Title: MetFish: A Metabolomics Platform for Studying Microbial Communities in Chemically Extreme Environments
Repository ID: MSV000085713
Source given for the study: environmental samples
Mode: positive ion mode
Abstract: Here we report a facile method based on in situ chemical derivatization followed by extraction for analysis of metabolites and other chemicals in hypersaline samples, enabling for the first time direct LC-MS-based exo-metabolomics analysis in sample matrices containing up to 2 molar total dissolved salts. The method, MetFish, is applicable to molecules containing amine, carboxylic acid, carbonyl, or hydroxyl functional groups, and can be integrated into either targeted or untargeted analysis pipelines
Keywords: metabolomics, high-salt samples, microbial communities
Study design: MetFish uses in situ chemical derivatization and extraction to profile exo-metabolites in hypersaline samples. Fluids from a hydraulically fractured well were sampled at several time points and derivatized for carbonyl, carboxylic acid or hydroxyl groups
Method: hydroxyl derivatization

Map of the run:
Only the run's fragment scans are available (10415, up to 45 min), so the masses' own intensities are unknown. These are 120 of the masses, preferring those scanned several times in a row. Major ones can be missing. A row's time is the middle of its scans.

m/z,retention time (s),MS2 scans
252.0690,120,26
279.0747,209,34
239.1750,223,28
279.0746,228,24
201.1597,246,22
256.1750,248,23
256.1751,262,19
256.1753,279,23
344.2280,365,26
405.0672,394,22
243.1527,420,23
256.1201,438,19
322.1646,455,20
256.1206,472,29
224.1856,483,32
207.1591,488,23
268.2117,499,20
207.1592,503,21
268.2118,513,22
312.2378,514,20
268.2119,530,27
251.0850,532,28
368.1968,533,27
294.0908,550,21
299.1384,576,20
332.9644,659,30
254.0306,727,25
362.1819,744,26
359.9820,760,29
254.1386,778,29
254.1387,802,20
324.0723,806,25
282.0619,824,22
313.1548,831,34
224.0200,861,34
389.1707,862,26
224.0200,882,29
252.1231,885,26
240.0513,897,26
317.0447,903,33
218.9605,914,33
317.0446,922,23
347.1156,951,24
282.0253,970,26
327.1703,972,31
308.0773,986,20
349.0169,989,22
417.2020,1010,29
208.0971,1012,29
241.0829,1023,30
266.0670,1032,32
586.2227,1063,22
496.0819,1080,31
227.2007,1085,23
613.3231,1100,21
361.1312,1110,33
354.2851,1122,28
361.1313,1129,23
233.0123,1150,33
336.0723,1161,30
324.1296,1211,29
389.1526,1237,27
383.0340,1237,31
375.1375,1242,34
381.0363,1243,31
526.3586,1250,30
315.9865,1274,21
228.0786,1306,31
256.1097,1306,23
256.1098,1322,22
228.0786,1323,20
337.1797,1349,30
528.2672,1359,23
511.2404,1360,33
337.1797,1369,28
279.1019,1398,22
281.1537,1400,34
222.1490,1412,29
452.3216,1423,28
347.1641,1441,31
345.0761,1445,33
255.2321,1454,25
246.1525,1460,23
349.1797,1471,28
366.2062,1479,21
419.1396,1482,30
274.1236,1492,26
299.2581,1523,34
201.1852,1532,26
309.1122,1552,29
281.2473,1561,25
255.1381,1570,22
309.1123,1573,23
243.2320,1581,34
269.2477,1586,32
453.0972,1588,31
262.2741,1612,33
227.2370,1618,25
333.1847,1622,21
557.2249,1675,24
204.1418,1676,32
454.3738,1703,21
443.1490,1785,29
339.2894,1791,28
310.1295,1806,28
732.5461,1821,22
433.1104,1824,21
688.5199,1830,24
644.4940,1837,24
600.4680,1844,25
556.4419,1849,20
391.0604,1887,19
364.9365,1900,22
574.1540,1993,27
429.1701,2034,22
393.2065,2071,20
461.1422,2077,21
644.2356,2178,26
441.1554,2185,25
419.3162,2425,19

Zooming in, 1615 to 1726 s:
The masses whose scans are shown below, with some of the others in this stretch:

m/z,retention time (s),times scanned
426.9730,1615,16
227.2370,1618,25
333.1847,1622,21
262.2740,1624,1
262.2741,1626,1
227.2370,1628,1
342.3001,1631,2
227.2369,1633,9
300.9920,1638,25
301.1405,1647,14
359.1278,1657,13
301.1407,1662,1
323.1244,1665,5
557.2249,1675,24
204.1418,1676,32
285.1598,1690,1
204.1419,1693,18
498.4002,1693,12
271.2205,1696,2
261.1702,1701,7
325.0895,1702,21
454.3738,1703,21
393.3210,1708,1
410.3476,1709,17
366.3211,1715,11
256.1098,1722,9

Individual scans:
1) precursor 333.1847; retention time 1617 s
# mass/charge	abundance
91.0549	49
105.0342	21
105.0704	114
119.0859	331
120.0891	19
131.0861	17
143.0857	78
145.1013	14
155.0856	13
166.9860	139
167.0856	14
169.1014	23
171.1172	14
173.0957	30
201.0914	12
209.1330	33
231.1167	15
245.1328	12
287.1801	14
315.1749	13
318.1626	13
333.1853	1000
Ion formula C23H25O2+; adduct and structure open.
Peak assignments:
- 333.1853: C23H25O2+ precursor
- 287.1801: C22H23+ (CH2O2 lost)
- 209.1330: C16H17+ (C7H8O2 lost)
- 171.1172: C13H15+ (C10H10O2 lost)
- 169.1014: C13H13+ (C10H12O2 lost)
- 167.0856: C13H11+ (C10H14O2 lost)
- 155.0856: C12H11+ (C11H14O2 lost)
- 145.1013: C11H13+ (C12H12O2 lost)
- 143.0857: C11H11+ (C12H14O2 lost)
- 131.0861: C10H11+
- 119.0859: C9H11+
- 105.0704: C8H9+
- 105.0342: C7H5O+
- 91.0549: C7H7+

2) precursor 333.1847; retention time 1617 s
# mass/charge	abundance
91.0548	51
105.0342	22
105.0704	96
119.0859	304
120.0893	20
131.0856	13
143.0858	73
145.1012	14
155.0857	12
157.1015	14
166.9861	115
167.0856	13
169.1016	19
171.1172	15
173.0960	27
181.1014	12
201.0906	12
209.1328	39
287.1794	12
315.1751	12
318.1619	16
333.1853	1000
Ion formula C23H25O2+; adduct and structure open.
Peak assignments:
- 333.1853: C23H25O2+ precursor
- 315.1751: C23H23O+ (H2O lost)
- 209.1328: C16H17+ (C7H8O2 lost)
- 173.0960: C12H13O+ (C11H12O lost)
- 171.1172: C13H15+ (C10H10O2 lost)
- 169.1016: C13H13+ (C10H12O2 lost)
- 167.0856: C13H11+ (C10H14O2 lost)
- 157.1015: C12H13+ (C11H12O2 lost)
- 145.1012: C11H13+ (C12H12O2 lost)
- 143.0858: C11H11+ (C12H14O2 lost)
- 131.0856: C10H11+
- 119.0859: C9H11+
- 105.0704: C8H9+
- 105.0342: C7H5O+
- 91.0548: C7H7+

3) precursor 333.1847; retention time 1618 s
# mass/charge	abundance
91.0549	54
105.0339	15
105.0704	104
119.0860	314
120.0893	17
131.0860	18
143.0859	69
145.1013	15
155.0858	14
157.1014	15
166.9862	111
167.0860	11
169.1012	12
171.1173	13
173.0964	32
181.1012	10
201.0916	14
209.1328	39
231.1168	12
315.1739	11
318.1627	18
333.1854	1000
Ion formula C23H25O2+; adduct and structure open.
Peak assignments:
- 333.1854: C23H25O2+ precursor
- 209.1328: C16H17+ (C7H8O2 lost)
- 201.0916: C13H13O2+ (C10H12 lost)
- 173.0964: C12H13O+ (C11H12O lost)
- 171.1173: C13H15+ (C10H10O2 lost)
- 157.1014: C12H13+ (C11H12O2 lost)
- 155.0858: C12H11+ (C11H14O2 lost)
- 145.1013: C11H13+ (C12H12O2 lost)
- 143.0859: C11H11+ (C12H14O2 lost)
- 131.0860: C10H11+
- 119.0860: C9H11+
- 105.0704: C8H9+
- 105.0339: C7H5O+
- 91.0549: C7H7+

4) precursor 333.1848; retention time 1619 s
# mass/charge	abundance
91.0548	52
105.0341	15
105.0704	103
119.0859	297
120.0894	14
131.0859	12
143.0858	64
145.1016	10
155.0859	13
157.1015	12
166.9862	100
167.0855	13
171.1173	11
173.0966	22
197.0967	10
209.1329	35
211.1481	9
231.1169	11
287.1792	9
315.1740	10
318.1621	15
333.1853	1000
Ion formula C23H25O2+; adduct and structure open.
Peak assignments:
- 333.1853: C23H25O2+ precursor
- 209.1329: C16H17+ (C7H8O2 lost)
- 173.0966: C12H13O+ (C11H12O lost)
- 167.0855: C13H11+ (C10H14O2 lost)
- 157.1015: C12H13+ (C11H12O2 lost)
- 155.0859: C12H11+ (C11H14O2 lost)
- 143.0858: C11H11+ (C12H14O2 lost)
- 131.0859: C10H11+
- 119.0859: C9H11+
- 105.0704: C8H9+
- 105.0341: C7H5O+
- 91.0548: C7H7+

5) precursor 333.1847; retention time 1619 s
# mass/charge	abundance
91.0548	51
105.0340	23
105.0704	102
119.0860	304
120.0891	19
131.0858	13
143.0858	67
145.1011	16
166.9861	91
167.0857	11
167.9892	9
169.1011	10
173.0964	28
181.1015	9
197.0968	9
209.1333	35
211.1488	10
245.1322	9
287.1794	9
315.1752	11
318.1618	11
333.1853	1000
Ion formula C23H25O2+; adduct and structure open.
Peak assignments:
- 333.1853: C23H25O2+ precursor
- 209.1333: C16H17+ (C7H8O2 lost)
- 173.0964: C12H13O+ (C11H12O lost)
- 145.1011: C11H13+ (C12H12O2 lost)
- 143.0858: C11H11+ (C12H14O2 lost)
- 131.0858: C10H11+
- 119.0860: C9H11+
- 105.0704: C8H9+
- 105.0340: C7H5O+
- 91.0548: C7H7+

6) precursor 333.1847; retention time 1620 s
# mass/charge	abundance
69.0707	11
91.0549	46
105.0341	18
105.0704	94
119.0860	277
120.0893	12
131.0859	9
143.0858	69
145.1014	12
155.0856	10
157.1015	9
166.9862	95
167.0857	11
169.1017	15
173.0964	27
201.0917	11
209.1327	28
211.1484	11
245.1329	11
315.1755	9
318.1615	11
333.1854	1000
Ion formula C23H25O2+; adduct and structure open.
Peak assignments:
- 333.1854: C23H25O2+ precursor
- 209.1327: C16H17+ (C7H8O2 lost)
- 173.0964: C12H13O+ (C11H12O lost)
- 169.1017: C13H13+ (C10H12O2 lost)
- 167.0857: C13H11+ (C10H14O2 lost)
- 145.1014: C11H13+ (C12H12O2 lost)
- 143.0858: C11H11+ (C12H14O2 lost)
- 119.0860: C9H11+
- 105.0704: C8H9+
- 105.0341: C7H5O+
- 91.0549: C7H7+
- 69.0707: C5H9+

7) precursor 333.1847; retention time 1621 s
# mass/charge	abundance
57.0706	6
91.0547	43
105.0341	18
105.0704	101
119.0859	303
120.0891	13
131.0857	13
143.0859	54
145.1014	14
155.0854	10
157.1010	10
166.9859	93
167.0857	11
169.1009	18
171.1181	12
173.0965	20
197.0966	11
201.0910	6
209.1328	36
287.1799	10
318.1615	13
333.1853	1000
Ion formula C23H25O2+; adduct and structure open.
Peak assignments:
- 333.1853: C23H25O2+ precursor
- 209.1328: C16H17+ (C7H8O2 lost)
- 173.0965: C12H13O+ (C11H12O lost)
- 145.1014: C11H13+ (C12H12O2 lost)
- 143.0859: C11H11+ (C12H14O2 lost)
- 131.0857: C10H11+
- 119.0859: C9H11+
- 105.0704: C8H9+
- 105.0341: C7H5O+
- 91.0547: C7H7+

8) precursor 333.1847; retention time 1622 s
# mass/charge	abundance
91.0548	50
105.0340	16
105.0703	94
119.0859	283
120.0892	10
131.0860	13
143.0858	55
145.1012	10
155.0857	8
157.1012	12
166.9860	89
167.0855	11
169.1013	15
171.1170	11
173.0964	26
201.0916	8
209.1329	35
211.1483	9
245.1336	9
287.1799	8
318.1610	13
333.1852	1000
Ion formula C23H25O2+; adduct and structure open.
Peak assignments:
- 333.1852: C23H25O2+ precursor
- 209.1329: C16H17+ (C7H8O2 lost)
- 173.0964: C12H13O+ (C11H12O lost)
- 169.1013: C13H13+ (C10H12O2 lost)
- 157.1012: C12H13+ (C11H12O2 lost)
- 143.0858: C11H11+ (C12H14O2 lost)
- 131.0860: C10H11+
- 119.0859: C9H11+
- 105.0703: C8H9+
- 105.0340: C7H5O+
- 91.0548: C7H7+

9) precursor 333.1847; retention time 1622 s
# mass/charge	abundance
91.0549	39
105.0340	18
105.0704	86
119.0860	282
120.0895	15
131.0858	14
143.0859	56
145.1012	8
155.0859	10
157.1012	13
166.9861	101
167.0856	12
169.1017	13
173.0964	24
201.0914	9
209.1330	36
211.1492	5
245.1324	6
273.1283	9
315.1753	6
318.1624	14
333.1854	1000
Ion formula C23H25O2+; adduct and structure open.
Peak assignments:
- 333.1854: C23H25O2+ precursor
- 209.1330: C16H17+ (C7H8O2 lost)
- 173.0964: C12H13O+ (C11H12O lost)
- 169.1017: C13H13+ (C10H12O2 lost)
- 167.0856: C13H11+ (C10H14O2 lost)
- 157.1012: C12H13+ (C11H12O2 lost)
- 143.0859: C11H11+ (C12H14O2 lost)
- 131.0858: C10H11+
- 119.0860: C9H11+
- 105.0704: C8H9+
- 105.0340: C7H5O+
- 91.0549: C7H7+

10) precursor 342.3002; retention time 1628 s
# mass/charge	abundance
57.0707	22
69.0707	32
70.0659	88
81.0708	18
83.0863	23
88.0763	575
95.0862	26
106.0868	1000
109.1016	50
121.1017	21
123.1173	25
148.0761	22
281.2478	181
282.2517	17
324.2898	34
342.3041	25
Ion C20H40NO3+, likely [M+H]+ of C20H39NO3; structure open.
Peak assignments:
- 342.3041: C20H40NO3+ precursor
- 109.1016: C8H13+
- 106.0868: C4H12NO2+
- 88.0763: C4H10NO+
- 70.0659: C4H8N+

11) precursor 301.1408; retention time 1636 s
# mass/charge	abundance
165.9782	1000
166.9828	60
Ion formula C16H22NaO4+; adduct and structure open. This ion alone may not settle the call.

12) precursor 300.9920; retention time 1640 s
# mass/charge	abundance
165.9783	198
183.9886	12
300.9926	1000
Ion C14H9N2S3+, likely [M+H]+ of C14H8N2S3; structure open.
Ranked candidates for C14H8N2S3 [M+H]+:
- 2-(1,3-benzothiazol-2-ylsulfanyl)-1,3-benzothiazole, c1ccc2sc(Sc3nc4ccccc4s3)nc2c1 (0.19)
- 1-isothiocyanato-4-(4-isothiocyanatophenyl)sulfanylbenzene, S=C=Nc1ccc(Sc2ccc(N=C=S)cc2)cc1 (0.06)
- not listed (0.75)
Peak assignments:
- 300.9926: C14H9N2S3+ precursor
- 165.9783: C7H4NS2+ (C7H5NS lost)

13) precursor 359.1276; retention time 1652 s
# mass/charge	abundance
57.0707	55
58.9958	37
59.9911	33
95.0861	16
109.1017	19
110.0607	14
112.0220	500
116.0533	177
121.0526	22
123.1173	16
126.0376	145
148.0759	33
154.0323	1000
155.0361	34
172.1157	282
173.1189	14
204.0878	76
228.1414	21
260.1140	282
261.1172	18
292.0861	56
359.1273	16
By mass alone: 57.0707 C4H9+. Ranked ion formulas (unconfirmed): C15H23N2O6S+, score 0.13.

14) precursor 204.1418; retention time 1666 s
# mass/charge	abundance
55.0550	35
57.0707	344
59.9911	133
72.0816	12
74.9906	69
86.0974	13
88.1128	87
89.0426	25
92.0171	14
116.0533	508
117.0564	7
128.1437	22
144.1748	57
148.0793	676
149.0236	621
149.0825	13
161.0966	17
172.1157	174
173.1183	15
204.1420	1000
[M+H]+ of C10H21NOS; a weak lead is O-methyl N,N-dibutylcarbamothioate, CCCCN(CCCC)C(=S)OC or something close to it. Class: Organonitrogen compounds.
Ranked candidates for C10H21NOS [M+H]+:
- O-methyl N,N-dibutylcarbamothioate, CCCCN(CCCC)C(=S)OC (0.40)
- not listed (0.60)
Peak assignments:
- 204.1420: C10H22NOS+ precursor
- 172.1157: C9H18NS+ (CH4O lost)
- 148.0793: C6H14NOS+ (C4H8 lost)
- 144.1748: C9H22N+ (COS lost)
- 116.0533: C5H10NS+ (C5H12O lost)
- 88.1128: C5H14N+ (C5H8OS lost)
- 74.9906: C2H3OS+ (C8H19N lost)
- 59.9911: CH2NS+ (C9H20O lost)
- 57.0707: C4H9+ (C6H13NOS lost)
- 55.0550: C4H7+ (C6H15NOS lost)

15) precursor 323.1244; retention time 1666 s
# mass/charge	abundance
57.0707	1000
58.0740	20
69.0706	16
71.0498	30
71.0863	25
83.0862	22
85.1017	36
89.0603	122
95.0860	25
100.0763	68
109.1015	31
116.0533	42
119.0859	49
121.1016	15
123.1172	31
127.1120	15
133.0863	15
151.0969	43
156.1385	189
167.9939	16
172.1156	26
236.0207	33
Best ion formula, uncertain: C16H23N2OS2+.
Ranked candidates for C16H22N2OS2 [M+H]+:
- CCCCN(CCCC)C(=O)Sc1nc2ccccc2s1 (in silico) (0.11)
- CC(C)CN(CC(C)C)C(=O)Sc1nc2ccccc2s1 (in silico) (0.03)
- not listed (0.86)
Peak assignments:
- 156.1385: C9H18NO+ (C7H5NS2 lost)
- 119.0859: C9H11+
- 116.0533: C5H10NS+
- 100.0763: C5H10NO+
- 57.0707: C4H9+

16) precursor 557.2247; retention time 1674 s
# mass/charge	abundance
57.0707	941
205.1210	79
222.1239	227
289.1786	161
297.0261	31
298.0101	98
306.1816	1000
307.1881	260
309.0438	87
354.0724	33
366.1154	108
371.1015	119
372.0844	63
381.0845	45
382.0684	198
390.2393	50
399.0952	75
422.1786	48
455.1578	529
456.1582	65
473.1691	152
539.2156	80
Best ion formula, uncertain: C28H37N4O4S2+.
Peak assignments:
- 539.2156: C28H35N4O3S2+ (H2O lost)
- 473.1691: C23H29N4O3S2+ (C5H8O lost)
- 456.1582: C27H26N3S2+
- 455.1578: C23H27N4O2S2+ (C5H10O2 lost)
- 399.0952: C19H19N4O2S2+ (C9H18O2 lost)
- 381.0845: C19H17N4OS2+ (C9H20O3 lost)
- 372.0844: C18H18N3O2S2+ (C10H19NO2 lost)
- 371.1015: C18H19N4OS2+ (C10H18O3 lost)
- 366.1154: C19H18N4O2S+•
- 289.1786: C14H29N2S2+
- 222.1239: C11H16N3O2+
- 57.0707: C4H9+

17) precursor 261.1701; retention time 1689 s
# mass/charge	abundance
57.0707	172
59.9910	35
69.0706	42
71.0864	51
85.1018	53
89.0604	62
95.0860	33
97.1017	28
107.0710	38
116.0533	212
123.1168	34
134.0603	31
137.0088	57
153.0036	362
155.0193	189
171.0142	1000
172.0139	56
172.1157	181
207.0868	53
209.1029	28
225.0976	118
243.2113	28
By mass alone: 89.0604 C4H9O2+, 85.1018 C6H13+, 71.0864 C5H11+.

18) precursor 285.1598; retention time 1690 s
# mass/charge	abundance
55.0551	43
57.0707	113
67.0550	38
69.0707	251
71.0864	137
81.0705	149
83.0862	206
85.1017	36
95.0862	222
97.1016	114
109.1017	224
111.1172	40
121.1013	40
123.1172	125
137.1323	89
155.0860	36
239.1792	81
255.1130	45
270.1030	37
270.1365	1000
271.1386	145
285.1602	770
Ion formula C17H21N2O2+; adduct and structure open.
Peak assignments:
- 285.1602: C17H21N2O2+ precursor
- 137.1323: C10H17+ (C7H4N2O2 lost)
- 123.1172: C9H15+ (C8H6N2O2 lost)
- 121.1013: C9H13+ (C8H8N2O2 lost)
- 111.1172: C8H15+ (C9H6N2O2 lost)
- 109.1017: C8H13+ (C9H8N2O2 lost)
- 97.1016: C7H13+ (C10H8N2O2 lost)
- 95.0862: C7H11+ (C10H10N2O2 lost)
- 83.0862: C6H11+
- 81.0705: C6H9+
- 71.0864: C5H11+
- 69.0707: C5H9+
- 57.0707: C4H9+
- 55.0551: C4H7+

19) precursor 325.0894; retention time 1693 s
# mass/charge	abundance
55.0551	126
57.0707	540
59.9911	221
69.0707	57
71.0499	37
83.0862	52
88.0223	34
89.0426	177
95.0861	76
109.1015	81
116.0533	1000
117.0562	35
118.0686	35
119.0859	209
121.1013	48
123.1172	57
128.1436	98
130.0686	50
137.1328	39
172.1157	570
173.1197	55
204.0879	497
By mass alone: 123.1172 C9H15+, 119.0859 C9H11+, 109.1015 C8H13+, 95.0861 C7H11+, 83.0862 C6H11+, 69.0707 C5H9+.

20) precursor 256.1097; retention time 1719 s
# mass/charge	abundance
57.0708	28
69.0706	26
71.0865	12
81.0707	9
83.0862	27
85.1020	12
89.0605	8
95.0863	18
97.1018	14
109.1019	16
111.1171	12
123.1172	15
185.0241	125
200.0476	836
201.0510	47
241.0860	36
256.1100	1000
Best ion formula, uncertain: C13H19ClNO2+. The call may need more than this one scan.
Ranked candidates for C13H18ClNO2 [M+H]+:
- Radafaxine, CC1NC(C)(C)COC1(O)c1cccc(Cl)c1 (0.20)
- hydroxybupropion, CC(NC(C)(C)CO)C(=O)c1cccc(Cl)c1 (0.03)
- 2-(4-chlorophenyl)-3,5,5-trimethylmorpholin-2-ol, CC1NC(C)(C)COC1(O)c1ccc(Cl)cc1 (0.03)
- not listed (0.74)
Peak assignments:
- 256.1100: C13H19ClNO2+ precursor
- 200.0476: C9H11ClNO2+ (C4H8 lost)
- 185.0241: C8H8ClNO2+•

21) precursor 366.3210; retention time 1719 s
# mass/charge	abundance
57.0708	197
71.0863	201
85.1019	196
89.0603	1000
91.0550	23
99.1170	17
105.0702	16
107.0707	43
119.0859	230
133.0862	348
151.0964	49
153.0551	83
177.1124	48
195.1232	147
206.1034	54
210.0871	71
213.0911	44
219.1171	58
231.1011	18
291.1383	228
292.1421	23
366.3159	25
[M+NH4]+ of C19H40O5; a weak lead is 2-[2-[2-(2-undecoxyethoxy)ethoxy]ethoxy]ethanol, CCCCCCCCCCCOCCOCCOCCOCCO or something close to it. Class: Organooxygen compounds.
Ranked candidates for C19H40O5 [M+NH4]+:
- 2-[2-[2-(2-undecoxyethoxy)ethoxy]ethoxy]ethanol, CCCCCCCCCCCOCCOCCOCCOCCO (0.38)
- not listed (0.62)
Peak assignments:
- 195.1232: C8H19O5+ (C11H25N lost)
- 151.0964: C6H15O4+
- 119.0859: C9H11+
- 107.0707: C4H11O3+
- 85.1019: C6H13+
- 71.0863: C5H11+
- 57.0708: C4H9+

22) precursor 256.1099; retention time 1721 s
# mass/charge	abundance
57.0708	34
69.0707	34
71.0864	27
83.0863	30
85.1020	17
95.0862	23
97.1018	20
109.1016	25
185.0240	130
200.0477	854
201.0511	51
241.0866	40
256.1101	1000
Best ion formula, uncertain: C13H19ClNO2+. The call may need more than this one scan.
Ranked candidates for C13H18ClNO2 [M+H]+:
- Radafaxine, CC1NC(C)(C)COC1(O)c1cccc(Cl)c1 (0.23)
- hydroxybupropion, CC(NC(C)(C)CO)C(=O)c1cccc(Cl)c1 (0.04)
- 2-(4-chlorophenyl)-3,5,5-trimethylmorpholin-2-ol, CC1NC(C)(C)COC1(O)c1ccc(Cl)cc1 (0.04)
- not listed (0.69)
Peak assignments:
- 256.1101: C13H19ClNO2+ precursor
- 200.0477: C9H11ClNO2+ (C4H8 lost)
- 185.0240: C8H8ClNO2+•

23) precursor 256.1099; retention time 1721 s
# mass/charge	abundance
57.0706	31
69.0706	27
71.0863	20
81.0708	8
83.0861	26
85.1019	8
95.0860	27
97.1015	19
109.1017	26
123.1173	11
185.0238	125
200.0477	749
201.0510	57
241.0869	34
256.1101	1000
Best ion formula, uncertain: C13H19ClNO2+. The call may need more than this one scan.
Ranked candidates for C13H18ClNO2 [M+H]+:
- Radafaxine, CC1NC(C)(C)COC1(O)c1cccc(Cl)c1 (0.23)
- hydroxybupropion, CC(NC(C)(C)CO)C(=O)c1cccc(Cl)c1 (0.04)
- 2-(4-chlorophenyl)-3,5,5-trimethylmorpholin-2-ol, CC1NC(C)(C)COC1(O)c1ccc(Cl)cc1 (0.04)
- not listed (0.69)
Peak assignments:
- 256.1101: C13H19ClNO2+ precursor
- 200.0477: C9H11ClNO2+ (C4H8 lost)
- 185.0238: C8H8ClNO2+•
- 57.0706: C4H9+ (C9H10ClNO2 lost)

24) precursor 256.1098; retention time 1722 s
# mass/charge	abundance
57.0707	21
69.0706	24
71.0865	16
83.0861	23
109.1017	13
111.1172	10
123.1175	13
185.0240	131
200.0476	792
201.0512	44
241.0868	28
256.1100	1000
Best ion formula, uncertain: C13H19ClNO2+. The call may need more than this one scan.
Ranked candidates for C13H18ClNO2 [M+H]+:
- Radafaxine, CC1NC(C)(C)COC1(O)c1cccc(Cl)c1 (0.23)
- hydroxybupropion, CC(NC(C)(C)CO)C(=O)c1cccc(Cl)c1 (0.04)
- 2-(4-chlorophenyl)-3,5,5-trimethylmorpholin-2-ol, CC1NC(C)(C)COC1(O)c1ccc(Cl)cc1 (0.04)
- not listed (0.69)
Peak assignments:
- 256.1100: C13H19ClNO2+ precursor
- 200.0476: C9H11ClNO2+ (C4H8 lost)
- 185.0240: C8H8ClNO2+•

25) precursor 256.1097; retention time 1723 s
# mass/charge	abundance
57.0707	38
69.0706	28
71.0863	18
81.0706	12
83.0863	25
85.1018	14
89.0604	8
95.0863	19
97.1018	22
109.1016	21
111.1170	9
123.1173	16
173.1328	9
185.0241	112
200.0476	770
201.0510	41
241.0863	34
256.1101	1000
Best ion formula, uncertain: C13H19ClNO2+. The call may need more than this one scan.
Ranked candidates for C13H18ClNO2 [M+H]+:
- Radafaxine, CC1NC(C)(C)COC1(O)c1cccc(Cl)c1 (0.20)
- hydroxybupropion, CC(NC(C)(C)CO)C(=O)c1cccc(Cl)c1 (0.03)
- 2-(4-chlorophenyl)-3,5,5-trimethylmorpholin-2-ol, CC1NC(C)(C)COC1(O)c1ccc(Cl)cc1 (0.03)
- not listed (0.74)
Peak assignments:
- 256.1101: C13H19ClNO2+ precursor
- 200.0476: C9H11ClNO2+ (C4H8 lost)
- 185.0241: C8H8ClNO2+•
- 57.0707: C4H9+ (C9H10ClNO2 lost)

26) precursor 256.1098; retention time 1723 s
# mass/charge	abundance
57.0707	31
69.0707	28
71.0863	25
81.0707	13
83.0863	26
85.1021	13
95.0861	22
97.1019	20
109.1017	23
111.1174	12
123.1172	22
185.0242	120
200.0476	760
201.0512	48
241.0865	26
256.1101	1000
Best ion formula, uncertain: C13H19ClNO2+. The call may need more than this one scan.
Ranked candidates for C13H18ClNO2 [M+H]+:
- Radafaxine, CC1NC(C)(C)COC1(O)c1cccc(Cl)c1 (0.23)
- hydroxybupropion, CC(NC(C)(C)CO)C(=O)c1cccc(Cl)c1 (0.04)
- 2-(4-chlorophenyl)-3,5,5-trimethylmorpholin-2-ol, CC1NC(C)(C)COC1(O)c1ccc(Cl)cc1 (0.04)
- not listed (0.69)
Peak assignments:
- 256.1101: C13H19ClNO2+ precursor
- 200.0476: C9H11ClNO2+ (C4H8 lost)
- 185.0242: C8H8ClNO2+•
- 57.0707: C4H9+ (C9H10ClNO2 lost)

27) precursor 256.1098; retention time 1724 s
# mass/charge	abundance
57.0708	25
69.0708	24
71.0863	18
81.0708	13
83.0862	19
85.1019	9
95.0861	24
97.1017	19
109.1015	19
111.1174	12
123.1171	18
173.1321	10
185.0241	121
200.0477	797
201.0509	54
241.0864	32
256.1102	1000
Best ion formula, uncertain: C13H19ClNO2+. The call may need more than this one scan.
Ranked candidates for C13H18ClNO2 [M+H]+:
- Radafaxine, CC1NC(C)(C)COC1(O)c1cccc(Cl)c1 (0.23)
- hydroxybupropion, CC(NC(C)(C)CO)C(=O)c1cccc(Cl)c1 (0.04)
- 2-(4-chlorophenyl)-3,5,5-trimethylmorpholin-2-ol, CC1NC(C)(C)COC1(O)c1ccc(Cl)cc1 (0.04)
- not listed (0.69)
Peak assignments:
- 256.1102: C13H19ClNO2+ precursor
- 200.0477: C9H11ClNO2+ (C4H8 lost)
- 185.0241: C8H8ClNO2+•

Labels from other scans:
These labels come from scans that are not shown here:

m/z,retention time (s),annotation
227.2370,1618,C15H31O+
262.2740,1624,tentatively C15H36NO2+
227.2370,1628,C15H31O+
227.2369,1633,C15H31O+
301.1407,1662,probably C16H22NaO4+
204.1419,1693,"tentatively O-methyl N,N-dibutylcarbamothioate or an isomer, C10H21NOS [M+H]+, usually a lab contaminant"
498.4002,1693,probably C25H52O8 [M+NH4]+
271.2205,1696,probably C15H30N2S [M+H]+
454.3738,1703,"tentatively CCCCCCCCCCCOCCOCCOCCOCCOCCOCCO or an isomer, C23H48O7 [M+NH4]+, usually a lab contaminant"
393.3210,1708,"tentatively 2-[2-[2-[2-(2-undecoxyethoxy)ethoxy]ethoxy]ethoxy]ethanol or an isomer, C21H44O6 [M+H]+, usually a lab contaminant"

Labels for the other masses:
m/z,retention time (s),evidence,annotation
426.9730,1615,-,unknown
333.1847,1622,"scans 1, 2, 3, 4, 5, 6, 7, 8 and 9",C23H25O2+
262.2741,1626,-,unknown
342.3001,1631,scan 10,probably C20H39NO3 [M+H]+
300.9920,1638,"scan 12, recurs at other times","probably C14H8N2S3 [M+H]+ (perhaps background, or a peak's tail)"
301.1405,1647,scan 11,probably C16H22NaO4+
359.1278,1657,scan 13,unknown
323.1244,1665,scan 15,tentatively C16H23N2OS2+
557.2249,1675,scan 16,tentatively C28H37N4O4S2+
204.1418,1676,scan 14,"tentatively O-methyl N,N-dibutylcarbamothioate or an isomer, C10H21NOS [M+H]+, usually a lab contaminant"
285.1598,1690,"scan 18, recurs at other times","C17H21N2O2+ (perhaps background, or a peak's tail)"
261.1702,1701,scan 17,unknown
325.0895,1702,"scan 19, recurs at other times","unknown (perhaps background, or a peak's tail)"
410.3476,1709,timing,"probably [M+NH4]+ of the molecule that gives 393.3210 (C21H44O6), usually a lab contaminant"
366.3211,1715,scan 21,"tentatively 2-[2-[2-(2-undecoxyethoxy)ethoxy]ethoxy]ethanol or an isomer, C19H40O5 [M+NH4]+, usually a lab contaminant"
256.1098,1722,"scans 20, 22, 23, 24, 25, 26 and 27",tentatively C13H19ClNO2+

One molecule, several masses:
- At 1708 s, 2 masses probably come from one molecule, tentatively 2-[2-[2-[2-(2-undecoxyethoxy)ethoxy]ethoxy]ethoxy]ethanol or an isomer (C21H44O6), usually a lab contaminant: 393.3210 [M+H]+ and 410.3476 [M+NH4]+.